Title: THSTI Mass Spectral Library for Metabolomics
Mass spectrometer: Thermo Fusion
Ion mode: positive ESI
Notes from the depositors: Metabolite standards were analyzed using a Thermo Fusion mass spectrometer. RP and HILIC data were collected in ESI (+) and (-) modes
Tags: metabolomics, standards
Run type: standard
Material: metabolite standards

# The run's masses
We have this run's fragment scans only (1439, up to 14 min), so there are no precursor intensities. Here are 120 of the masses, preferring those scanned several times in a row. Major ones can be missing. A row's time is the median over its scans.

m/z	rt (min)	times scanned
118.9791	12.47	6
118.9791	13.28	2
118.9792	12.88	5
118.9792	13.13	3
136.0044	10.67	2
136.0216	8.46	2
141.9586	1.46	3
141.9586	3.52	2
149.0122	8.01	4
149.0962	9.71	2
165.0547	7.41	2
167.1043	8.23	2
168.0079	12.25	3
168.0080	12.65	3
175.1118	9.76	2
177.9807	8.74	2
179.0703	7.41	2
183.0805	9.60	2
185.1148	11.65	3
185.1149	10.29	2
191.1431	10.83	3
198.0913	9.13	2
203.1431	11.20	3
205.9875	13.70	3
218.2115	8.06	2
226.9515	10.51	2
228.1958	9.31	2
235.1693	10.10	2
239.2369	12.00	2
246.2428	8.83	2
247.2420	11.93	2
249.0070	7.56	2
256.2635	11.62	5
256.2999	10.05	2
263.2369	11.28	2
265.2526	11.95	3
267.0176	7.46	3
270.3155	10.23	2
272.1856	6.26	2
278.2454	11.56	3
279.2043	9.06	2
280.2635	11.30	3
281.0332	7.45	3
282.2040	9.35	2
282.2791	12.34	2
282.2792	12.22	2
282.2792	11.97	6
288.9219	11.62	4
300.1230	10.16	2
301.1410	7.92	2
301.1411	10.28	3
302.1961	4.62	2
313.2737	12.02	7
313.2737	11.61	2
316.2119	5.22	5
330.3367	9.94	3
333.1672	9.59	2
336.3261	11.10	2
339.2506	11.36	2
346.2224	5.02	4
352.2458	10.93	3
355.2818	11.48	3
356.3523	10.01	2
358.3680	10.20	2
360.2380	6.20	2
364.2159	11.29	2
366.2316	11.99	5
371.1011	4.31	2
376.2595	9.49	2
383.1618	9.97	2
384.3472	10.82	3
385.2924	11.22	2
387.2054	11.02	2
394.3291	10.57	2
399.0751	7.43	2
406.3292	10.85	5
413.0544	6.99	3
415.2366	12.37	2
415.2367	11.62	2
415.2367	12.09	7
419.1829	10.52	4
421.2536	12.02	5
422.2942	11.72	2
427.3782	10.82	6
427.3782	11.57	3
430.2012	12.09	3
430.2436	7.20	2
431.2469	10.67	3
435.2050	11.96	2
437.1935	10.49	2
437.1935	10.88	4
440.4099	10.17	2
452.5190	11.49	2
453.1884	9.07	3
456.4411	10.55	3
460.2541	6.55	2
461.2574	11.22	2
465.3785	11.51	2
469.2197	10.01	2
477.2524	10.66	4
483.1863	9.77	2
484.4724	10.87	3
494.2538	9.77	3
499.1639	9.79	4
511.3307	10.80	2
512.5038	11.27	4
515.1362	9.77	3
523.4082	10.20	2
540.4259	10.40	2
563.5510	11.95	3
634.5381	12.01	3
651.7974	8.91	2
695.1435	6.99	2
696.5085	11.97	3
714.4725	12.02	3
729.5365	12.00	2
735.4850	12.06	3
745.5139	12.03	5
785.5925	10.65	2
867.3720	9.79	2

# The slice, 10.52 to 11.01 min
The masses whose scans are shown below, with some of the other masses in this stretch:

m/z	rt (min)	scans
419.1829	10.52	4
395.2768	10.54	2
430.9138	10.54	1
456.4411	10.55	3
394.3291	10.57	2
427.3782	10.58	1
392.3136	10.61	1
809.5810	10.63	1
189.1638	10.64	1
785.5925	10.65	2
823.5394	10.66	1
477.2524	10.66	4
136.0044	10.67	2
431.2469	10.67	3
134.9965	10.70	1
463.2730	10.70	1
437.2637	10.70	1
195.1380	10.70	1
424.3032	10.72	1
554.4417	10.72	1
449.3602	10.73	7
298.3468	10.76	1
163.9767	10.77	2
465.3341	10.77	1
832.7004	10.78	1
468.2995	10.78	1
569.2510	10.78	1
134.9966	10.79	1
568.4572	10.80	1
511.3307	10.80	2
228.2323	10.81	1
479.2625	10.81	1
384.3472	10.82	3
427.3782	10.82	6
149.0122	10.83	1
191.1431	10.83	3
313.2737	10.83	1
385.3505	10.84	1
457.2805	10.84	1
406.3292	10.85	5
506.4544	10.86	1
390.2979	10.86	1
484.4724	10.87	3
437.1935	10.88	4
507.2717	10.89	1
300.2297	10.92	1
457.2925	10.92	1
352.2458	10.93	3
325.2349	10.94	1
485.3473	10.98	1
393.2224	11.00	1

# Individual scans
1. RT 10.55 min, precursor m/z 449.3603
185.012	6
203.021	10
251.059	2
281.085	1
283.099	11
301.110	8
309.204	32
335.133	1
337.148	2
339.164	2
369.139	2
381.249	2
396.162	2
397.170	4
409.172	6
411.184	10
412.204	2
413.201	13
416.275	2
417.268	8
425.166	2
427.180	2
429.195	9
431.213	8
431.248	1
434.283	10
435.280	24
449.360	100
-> Ion formula C26H50NaO4+; adduct and structure open. This scan alone may not settle the call.

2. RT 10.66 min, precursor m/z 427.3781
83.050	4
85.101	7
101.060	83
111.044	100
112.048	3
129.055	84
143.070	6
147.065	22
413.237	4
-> Ion C26H51O4+, likely [M+H]+ of C26H50O4; structure open. Class: Fatty Acyls.
Possible structures for C26H50O4 [M+H]+ (probability):
bis(8-methylnonyl) hexanedioate, CC(C)CCCCCCCOC(=O)CCCCC(=O)OCCCCCCCC(C)C: 21%
didecyl hexanedioate, CCCCCCCCCCOC(=O)CCCCC(=O)OCCCCCCCCCC: 8%
bis(5-methyl-2-propan-2-ylhexyl) hexanedioate, CC(C)CCC(COC(=O)CCCCC(=O)OCC(CCC(C)C)C(C)C)C(C)C: 3%
not listed: 68%
Peaks:
m/z 85.101 C6H13+
m/z 101.060 C5H9O2+
m/z 111.044 C6H7O2+
m/z 129.055 C6H9O3+
m/z 143.070 C7H11O3+
m/z 147.065 C6H11O4+

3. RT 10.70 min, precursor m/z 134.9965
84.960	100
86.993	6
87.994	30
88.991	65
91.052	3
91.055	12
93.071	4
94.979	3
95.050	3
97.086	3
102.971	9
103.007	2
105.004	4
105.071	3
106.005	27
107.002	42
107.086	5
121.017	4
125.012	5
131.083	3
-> Likely calcium adduct ion: CaC2H7O4+.

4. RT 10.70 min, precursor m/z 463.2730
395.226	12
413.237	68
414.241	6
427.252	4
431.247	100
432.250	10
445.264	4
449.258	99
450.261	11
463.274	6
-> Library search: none. Candidate ion formulas, none certain: C23H43O7S+, score 0.11. Losses from the precursor: CH4O to 431.247.

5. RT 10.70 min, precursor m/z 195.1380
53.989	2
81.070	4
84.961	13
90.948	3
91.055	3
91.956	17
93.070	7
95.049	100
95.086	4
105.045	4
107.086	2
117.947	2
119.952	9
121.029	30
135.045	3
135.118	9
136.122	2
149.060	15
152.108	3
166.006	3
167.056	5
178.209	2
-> Ion C12H19O2+, likely [M+H]+ of C12H18O2; structure open.
Peaks:
m/z 81.070 C6H9+
m/z 93.070 C7H9+
m/z 95.049 C6H7O+
m/z 135.118 C10H15+ (loss of C2H4O2)

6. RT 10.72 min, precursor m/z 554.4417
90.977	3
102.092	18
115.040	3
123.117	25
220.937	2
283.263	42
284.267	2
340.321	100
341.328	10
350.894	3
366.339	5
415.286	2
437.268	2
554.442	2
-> Ion formula C32H60NO6+; adduct and structure open. Class: Fatty Acyls.
Peaks:
m/z 102.092 C5H12NO+
m/z 123.117 C9H15+
m/z 283.263 C18H35O2+
m/z 340.321 C21H42NO2+
m/z 554.442 precursor

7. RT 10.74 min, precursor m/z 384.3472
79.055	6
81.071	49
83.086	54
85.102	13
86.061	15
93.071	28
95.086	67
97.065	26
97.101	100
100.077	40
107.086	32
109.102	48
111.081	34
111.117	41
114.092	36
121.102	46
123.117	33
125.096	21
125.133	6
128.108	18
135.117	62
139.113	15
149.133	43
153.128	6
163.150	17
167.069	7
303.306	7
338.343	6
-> Ion C23H46NO3+, likely [M+H]+ of C23H45NO3; structure open. Class: Fatty Acyls.
Possible structures for C23H45NO3 [M+H]+ (probability):
23-amino-23-oxotricosanoic acid, NC(=O)CCCCCCCCCCCCCCCCCCCCCC(=O)O: 13%
not listed: 87%
Peaks:
m/z 79.055 C6H7+
m/z 81.071 C6H9+
m/z 83.086 C6H11+
m/z 85.102 C6H13+
m/z 86.061 C4H8NO+
m/z 93.071 C7H9+
m/z 95.086 C7H11+
m/z 97.065 C6H9O+
m/z 97.101 C7H13+
m/z 100.077 C5H10NO+
m/z 107.086 C8H11+
m/z 109.102 C8H13+
m/z 111.081 C7H11O+
m/z 111.117 C8H15+
m/z 114.092 C6H12NO+
m/z 121.102 C9H13+
m/z 123.117 C9H15+
m/z 125.096 C8H13O+
m/z 125.133 C9H17+
m/z 128.108 C7H14NO+
m/z 135.117 C10H15+
m/z 139.113 C9H15O+
m/z 149.133 C11H17+
m/z 153.128 C10H17O+
m/z 303.306 C22H39+
m/z 338.343 C22H44NO+ (loss of CH2O2)

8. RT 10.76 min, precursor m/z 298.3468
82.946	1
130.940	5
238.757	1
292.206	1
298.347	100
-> Tentative composition C20H44N+.

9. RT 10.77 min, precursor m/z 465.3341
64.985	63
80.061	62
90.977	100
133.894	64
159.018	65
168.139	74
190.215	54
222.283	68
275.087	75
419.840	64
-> Elutes with scan 2, and together they fit one molecule, C26H50O4, as [M+H]+ there and [M+K]+ here. That would make the ion C26H50KO4+.

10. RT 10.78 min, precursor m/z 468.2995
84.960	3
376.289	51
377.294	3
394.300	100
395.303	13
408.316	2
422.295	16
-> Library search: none. No confident formula. Losses from the precursor: CH2O2 to 422.295, C2H2O3 to 394.300.

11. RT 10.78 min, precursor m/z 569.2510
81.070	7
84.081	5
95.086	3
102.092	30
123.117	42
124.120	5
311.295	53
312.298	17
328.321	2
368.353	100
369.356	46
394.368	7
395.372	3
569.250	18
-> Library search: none. No confident formula. Fragments with one fitting formula: 123.117 C9H15+, 102.092 C5H12NO+, 81.070 C6H9+.

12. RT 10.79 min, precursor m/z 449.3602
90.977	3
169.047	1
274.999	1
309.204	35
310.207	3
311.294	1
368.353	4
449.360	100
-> Ion C26H50NaO4+, likely [M+Na]+ of C26H50O4; structure open. This scan alone may not settle the call.
Possible structures for C26H50O4 [M+Na]+ (probability):
bis(8-methylnonyl) hexanedioate, CC(C)CCCCCCCOC(=O)CCCCC(=O)OCCCCCCCC(C)C: 8%
didecyl hexanedioate, CCCCCCCCCCOC(=O)CCCCC(=O)OCCCCCCCCCC: 4%
bis(2-propylheptyl) hexanedioate, CCCCCC(CCC)COC(=O)CCCCC(=O)OCC(CCC)CCCCC: 3%
not listed: 85%
Peaks:
m/z 309.204 C16H30NaO4+
m/z 449.360 precursor

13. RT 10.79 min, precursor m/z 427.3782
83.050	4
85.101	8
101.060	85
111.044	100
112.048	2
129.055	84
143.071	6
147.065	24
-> Ion C26H51O4+, likely [M+H]+ of C26H50O4; structure open. Class: Fatty Acyls.
Possible structures for C26H50O4 [M+H]+ (probability):
bis(8-methylnonyl) hexanedioate, CC(C)CCCCCCCOC(=O)CCCCC(=O)OCCCCCCCC(C)C: 21%
didecyl hexanedioate, CCCCCCCCCCOC(=O)CCCCC(=O)OCCCCCCCCCC: 8%
bis(5-methyl-2-propan-2-ylhexyl) hexanedioate, CC(C)CCC(COC(=O)CCCCC(=O)OCC(CCC(C)C)C(C)C)C(C)C: 3%
not listed: 68%
Peaks:
m/z 83.050 C5H7O+
m/z 85.101 C6H13+
m/z 101.060 C5H9O2+
m/z 111.044 C6H7O2+
m/z 129.055 C6H9O3+
m/z 143.071 C7H11O3+
m/z 147.065 C6H11O4+

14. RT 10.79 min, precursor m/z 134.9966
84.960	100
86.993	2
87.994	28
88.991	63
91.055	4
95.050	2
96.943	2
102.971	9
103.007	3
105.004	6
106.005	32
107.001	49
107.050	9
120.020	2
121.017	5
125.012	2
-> Likely calcium adduct ion: CaC2H7O4+.

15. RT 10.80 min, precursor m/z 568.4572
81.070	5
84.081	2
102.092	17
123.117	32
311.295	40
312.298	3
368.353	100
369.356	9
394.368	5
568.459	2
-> Ion formula C33H62NO6+; adduct and structure open. Class: Fatty Acyls.
Peaks:
m/z 81.070 C6H9+
m/z 102.092 C5H12NO+
m/z 123.117 C9H15+
m/z 311.295 C20H39O2+
m/z 368.353 C23H46NO2+
m/z 394.368 C25H48NO2+
m/z 568.459 precursor

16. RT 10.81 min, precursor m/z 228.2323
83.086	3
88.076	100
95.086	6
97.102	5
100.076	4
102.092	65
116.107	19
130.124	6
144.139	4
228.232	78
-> [M+H]+ of C14H29NO; probably Tetradecanamide, CCCCCCCCCCCCCC(N)=O or a near isomer. Class: Fatty Acyls.
Possible structures for C14H29NO [M+H]+ (probability):
Tetradecanamide, CCCCCCCCCCCCCC(N)=O: 41%
not listed: 59%
Peaks:
m/z 88.076 C4H10NO+
m/z 95.086 C7H11+
m/z 97.102 C7H13+
m/z 102.092 C5H12NO+
m/z 116.107 C6H14NO+
m/z 130.124 C7H16NO+ (loss of C7H14)
m/z 228.232 precursor

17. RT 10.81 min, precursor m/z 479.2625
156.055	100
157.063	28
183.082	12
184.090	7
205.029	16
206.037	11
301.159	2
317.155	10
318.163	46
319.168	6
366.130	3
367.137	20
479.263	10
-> Tentative composition C25H44NaO3S2+.
Peaks:
m/z 157.063 C9H10NaO+
m/z 317.155 C17H26NaO2S+
m/z 318.163 C17H27NaO2S+•
m/z 367.137 C17H28NaO3S2+
m/z 479.263 precursor

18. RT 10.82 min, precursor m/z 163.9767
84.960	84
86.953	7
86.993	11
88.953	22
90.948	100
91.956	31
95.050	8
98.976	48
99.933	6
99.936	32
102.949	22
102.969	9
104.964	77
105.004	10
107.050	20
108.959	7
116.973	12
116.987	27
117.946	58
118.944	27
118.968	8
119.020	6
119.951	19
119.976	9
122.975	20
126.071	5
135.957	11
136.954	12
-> Reads as inorganic or metal-containing ion.

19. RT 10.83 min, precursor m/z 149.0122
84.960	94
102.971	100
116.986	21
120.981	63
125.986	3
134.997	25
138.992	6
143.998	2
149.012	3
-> Reads as inorganic or metal-containing ion.

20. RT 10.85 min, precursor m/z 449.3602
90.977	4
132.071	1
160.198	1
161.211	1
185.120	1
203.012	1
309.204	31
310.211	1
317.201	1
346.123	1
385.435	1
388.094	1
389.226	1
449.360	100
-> Ion C26H50NaO4+, likely [M+Na]+ of C26H50O4; structure open. This scan alone may not settle the call.
Possible structures for C26H50O4 [M+Na]+ (probability):
bis(8-methylnonyl) hexanedioate, CC(C)CCCCCCCOC(=O)CCCCC(=O)OCCCCCCCC(C)C: 8%
didecyl hexanedioate, CCCCCCCCCCOC(=O)CCCCC(=O)OCCCCCCCCCC: 4%
bis(2-propylheptyl) hexanedioate, CCCCCC(CCC)COC(=O)CCCCC(=O)OCC(CCC)CCCCC: 3%
not listed: 85%
Peaks:
m/z 309.204 C16H30NaO4+
m/z 449.360 precursor

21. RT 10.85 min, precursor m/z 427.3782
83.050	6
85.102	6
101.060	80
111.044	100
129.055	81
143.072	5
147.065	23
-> Ion C26H51O4+, likely [M+H]+ of C26H50O4; structure open. Class: Fatty Acyls.
Possible structures for C26H50O4 [M+H]+ (probability):
bis(8-methylnonyl) hexanedioate, CC(C)CCCCCCCOC(=O)CCCCC(=O)OCCCCCCCC(C)C: 21%
didecyl hexanedioate, CCCCCCCCCCOC(=O)CCCCC(=O)OCCCCCCCCCC: 8%
bis(5-methyl-2-propan-2-ylhexyl) hexanedioate, CC(C)CCC(COC(=O)CCCCC(=O)OCC(CCC(C)C)C(C)C)C(C)C: 3%
not listed: 68%
Peaks:
m/z 83.050 C5H7O+
m/z 85.102 C6H13+
m/z 101.060 C5H9O2+
m/z 111.044 C6H7O2+
m/z 129.055 C6H9O3+
m/z 143.072 C7H11O3+
m/z 147.065 C6H11O4+

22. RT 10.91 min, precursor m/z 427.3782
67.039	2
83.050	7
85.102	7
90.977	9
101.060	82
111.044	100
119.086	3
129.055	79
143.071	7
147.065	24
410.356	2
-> Ion C26H51O4+, likely [M+H]+ of C26H50O4; structure open. Class: Fatty Acyls.
Possible structures for C26H50O4 [M+H]+ (probability):
bis(8-methylnonyl) hexanedioate, CC(C)CCCCCCCOC(=O)CCCCC(=O)OCCCCCCCC(C)C: 21%
didecyl hexanedioate, CCCCCCCCCCOC(=O)CCCCC(=O)OCCCCCCCCCC: 8%
bis(5-methyl-2-propan-2-ylhexyl) hexanedioate, CC(C)CCC(COC(=O)CCCCC(=O)OCC(CCC(C)C)C(C)C)C(C)C: 3%
not listed: 68%
Peaks:
m/z 83.050 C5H7O+
m/z 85.102 C6H13+
m/z 101.060 C5H9O2+
m/z 111.044 C6H7O2+
m/z 129.055 C6H9O3+
m/z 143.071 C7H11O3+
m/z 147.065 C6H11O4+

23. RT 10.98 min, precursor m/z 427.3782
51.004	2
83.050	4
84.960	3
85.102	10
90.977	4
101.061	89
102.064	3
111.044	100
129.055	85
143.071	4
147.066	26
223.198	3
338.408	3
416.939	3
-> Ion C26H51O4+, likely [M+H]+ of C26H50O4; structure open.
Possible structures for C26H50O4 [M+H]+ (probability):
bis(8-methylnonyl) hexanedioate, CC(C)CCCCCCCOC(=O)CCCCC(=O)OCCCCCCCC(C)C: 21%
didecyl hexanedioate, CCCCCCCCCCOC(=O)CCCCC(=O)OCCCCCCCCCC: 8%
bis(5-methyl-2-propan-2-ylhexyl) hexanedioate, CC(C)CCC(COC(=O)CCCCC(=O)OCC(CCC(C)C)C(C)C)C(C)C: 3%
not listed: 68%
Peaks:
m/z 83.050 C5H7O+
m/z 85.102 C6H13+
m/z 101.061 C5H9O2+
m/z 111.044 C6H7O2+
m/z 129.055 C6H9O3+
m/z 143.071 C7H11O3+
m/z 147.066 C6H11O4+

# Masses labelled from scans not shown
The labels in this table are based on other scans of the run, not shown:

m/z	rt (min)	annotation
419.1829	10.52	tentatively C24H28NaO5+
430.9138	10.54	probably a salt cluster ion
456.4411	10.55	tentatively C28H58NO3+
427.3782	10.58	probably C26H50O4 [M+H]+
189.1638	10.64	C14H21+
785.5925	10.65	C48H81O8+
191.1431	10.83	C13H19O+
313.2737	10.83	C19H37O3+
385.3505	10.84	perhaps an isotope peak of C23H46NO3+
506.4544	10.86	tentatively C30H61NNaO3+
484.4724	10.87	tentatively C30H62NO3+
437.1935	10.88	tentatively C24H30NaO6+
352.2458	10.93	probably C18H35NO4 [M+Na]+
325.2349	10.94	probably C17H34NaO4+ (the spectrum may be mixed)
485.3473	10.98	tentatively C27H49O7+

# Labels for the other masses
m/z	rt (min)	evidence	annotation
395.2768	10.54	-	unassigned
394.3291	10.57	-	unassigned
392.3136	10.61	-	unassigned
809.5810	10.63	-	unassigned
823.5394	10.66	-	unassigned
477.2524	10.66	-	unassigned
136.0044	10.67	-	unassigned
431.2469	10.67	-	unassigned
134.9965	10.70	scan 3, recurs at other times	probably a calcium adduct ion (perhaps background, or a peak's tail)
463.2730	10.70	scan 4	unassigned
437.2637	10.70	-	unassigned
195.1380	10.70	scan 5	probably C12H18O2 [M+H]+
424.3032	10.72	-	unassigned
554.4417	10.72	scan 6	C32H60NO6+
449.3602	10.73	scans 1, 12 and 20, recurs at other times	probably C26H50O4 [M+Na]+ (perhaps background, or a peak's tail)
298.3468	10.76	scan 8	tentatively C20H44N+
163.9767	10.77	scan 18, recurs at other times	probably an inorganic or metal-containing ion (perhaps background, or a peak's tail)
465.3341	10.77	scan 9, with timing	probably [M+K]+ of the molecule that gives 427.3782 (C26H50O4)
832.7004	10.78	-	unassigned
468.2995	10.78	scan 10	unassigned
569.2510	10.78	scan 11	unassigned
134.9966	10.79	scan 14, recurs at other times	probably a calcium adduct ion (perhaps background, or a peak's tail)
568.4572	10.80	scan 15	C33H62NO6+
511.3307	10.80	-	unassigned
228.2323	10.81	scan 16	likely Tetradecanamide or an isomer, C14H29NO [M+H]+, usually a lab contaminant
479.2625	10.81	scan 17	tentatively C25H44NaO3S2+
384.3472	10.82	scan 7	probably C23H45NO3 [M+H]+
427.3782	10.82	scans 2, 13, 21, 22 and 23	probably C26H50O4 [M+H]+
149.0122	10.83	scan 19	probably an inorganic or metal-containing ion
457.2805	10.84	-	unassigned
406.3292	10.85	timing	probably [M+Na]+ of the molecule that gives 384.3472 (C23H45NO3)
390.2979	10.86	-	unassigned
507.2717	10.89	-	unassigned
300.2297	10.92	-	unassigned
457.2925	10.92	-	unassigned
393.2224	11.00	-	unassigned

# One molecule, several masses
- At 10.82 min, 2 masses probably come from one molecule, C23H45NO3: 384.3472 [M+H]+ and 406.3292 [M+Na]+.
- At 10.82 min, 2 masses probably come from one molecule, C26H50O4: 427.3782 [M+H]+ and 465.3341 [M+K]+.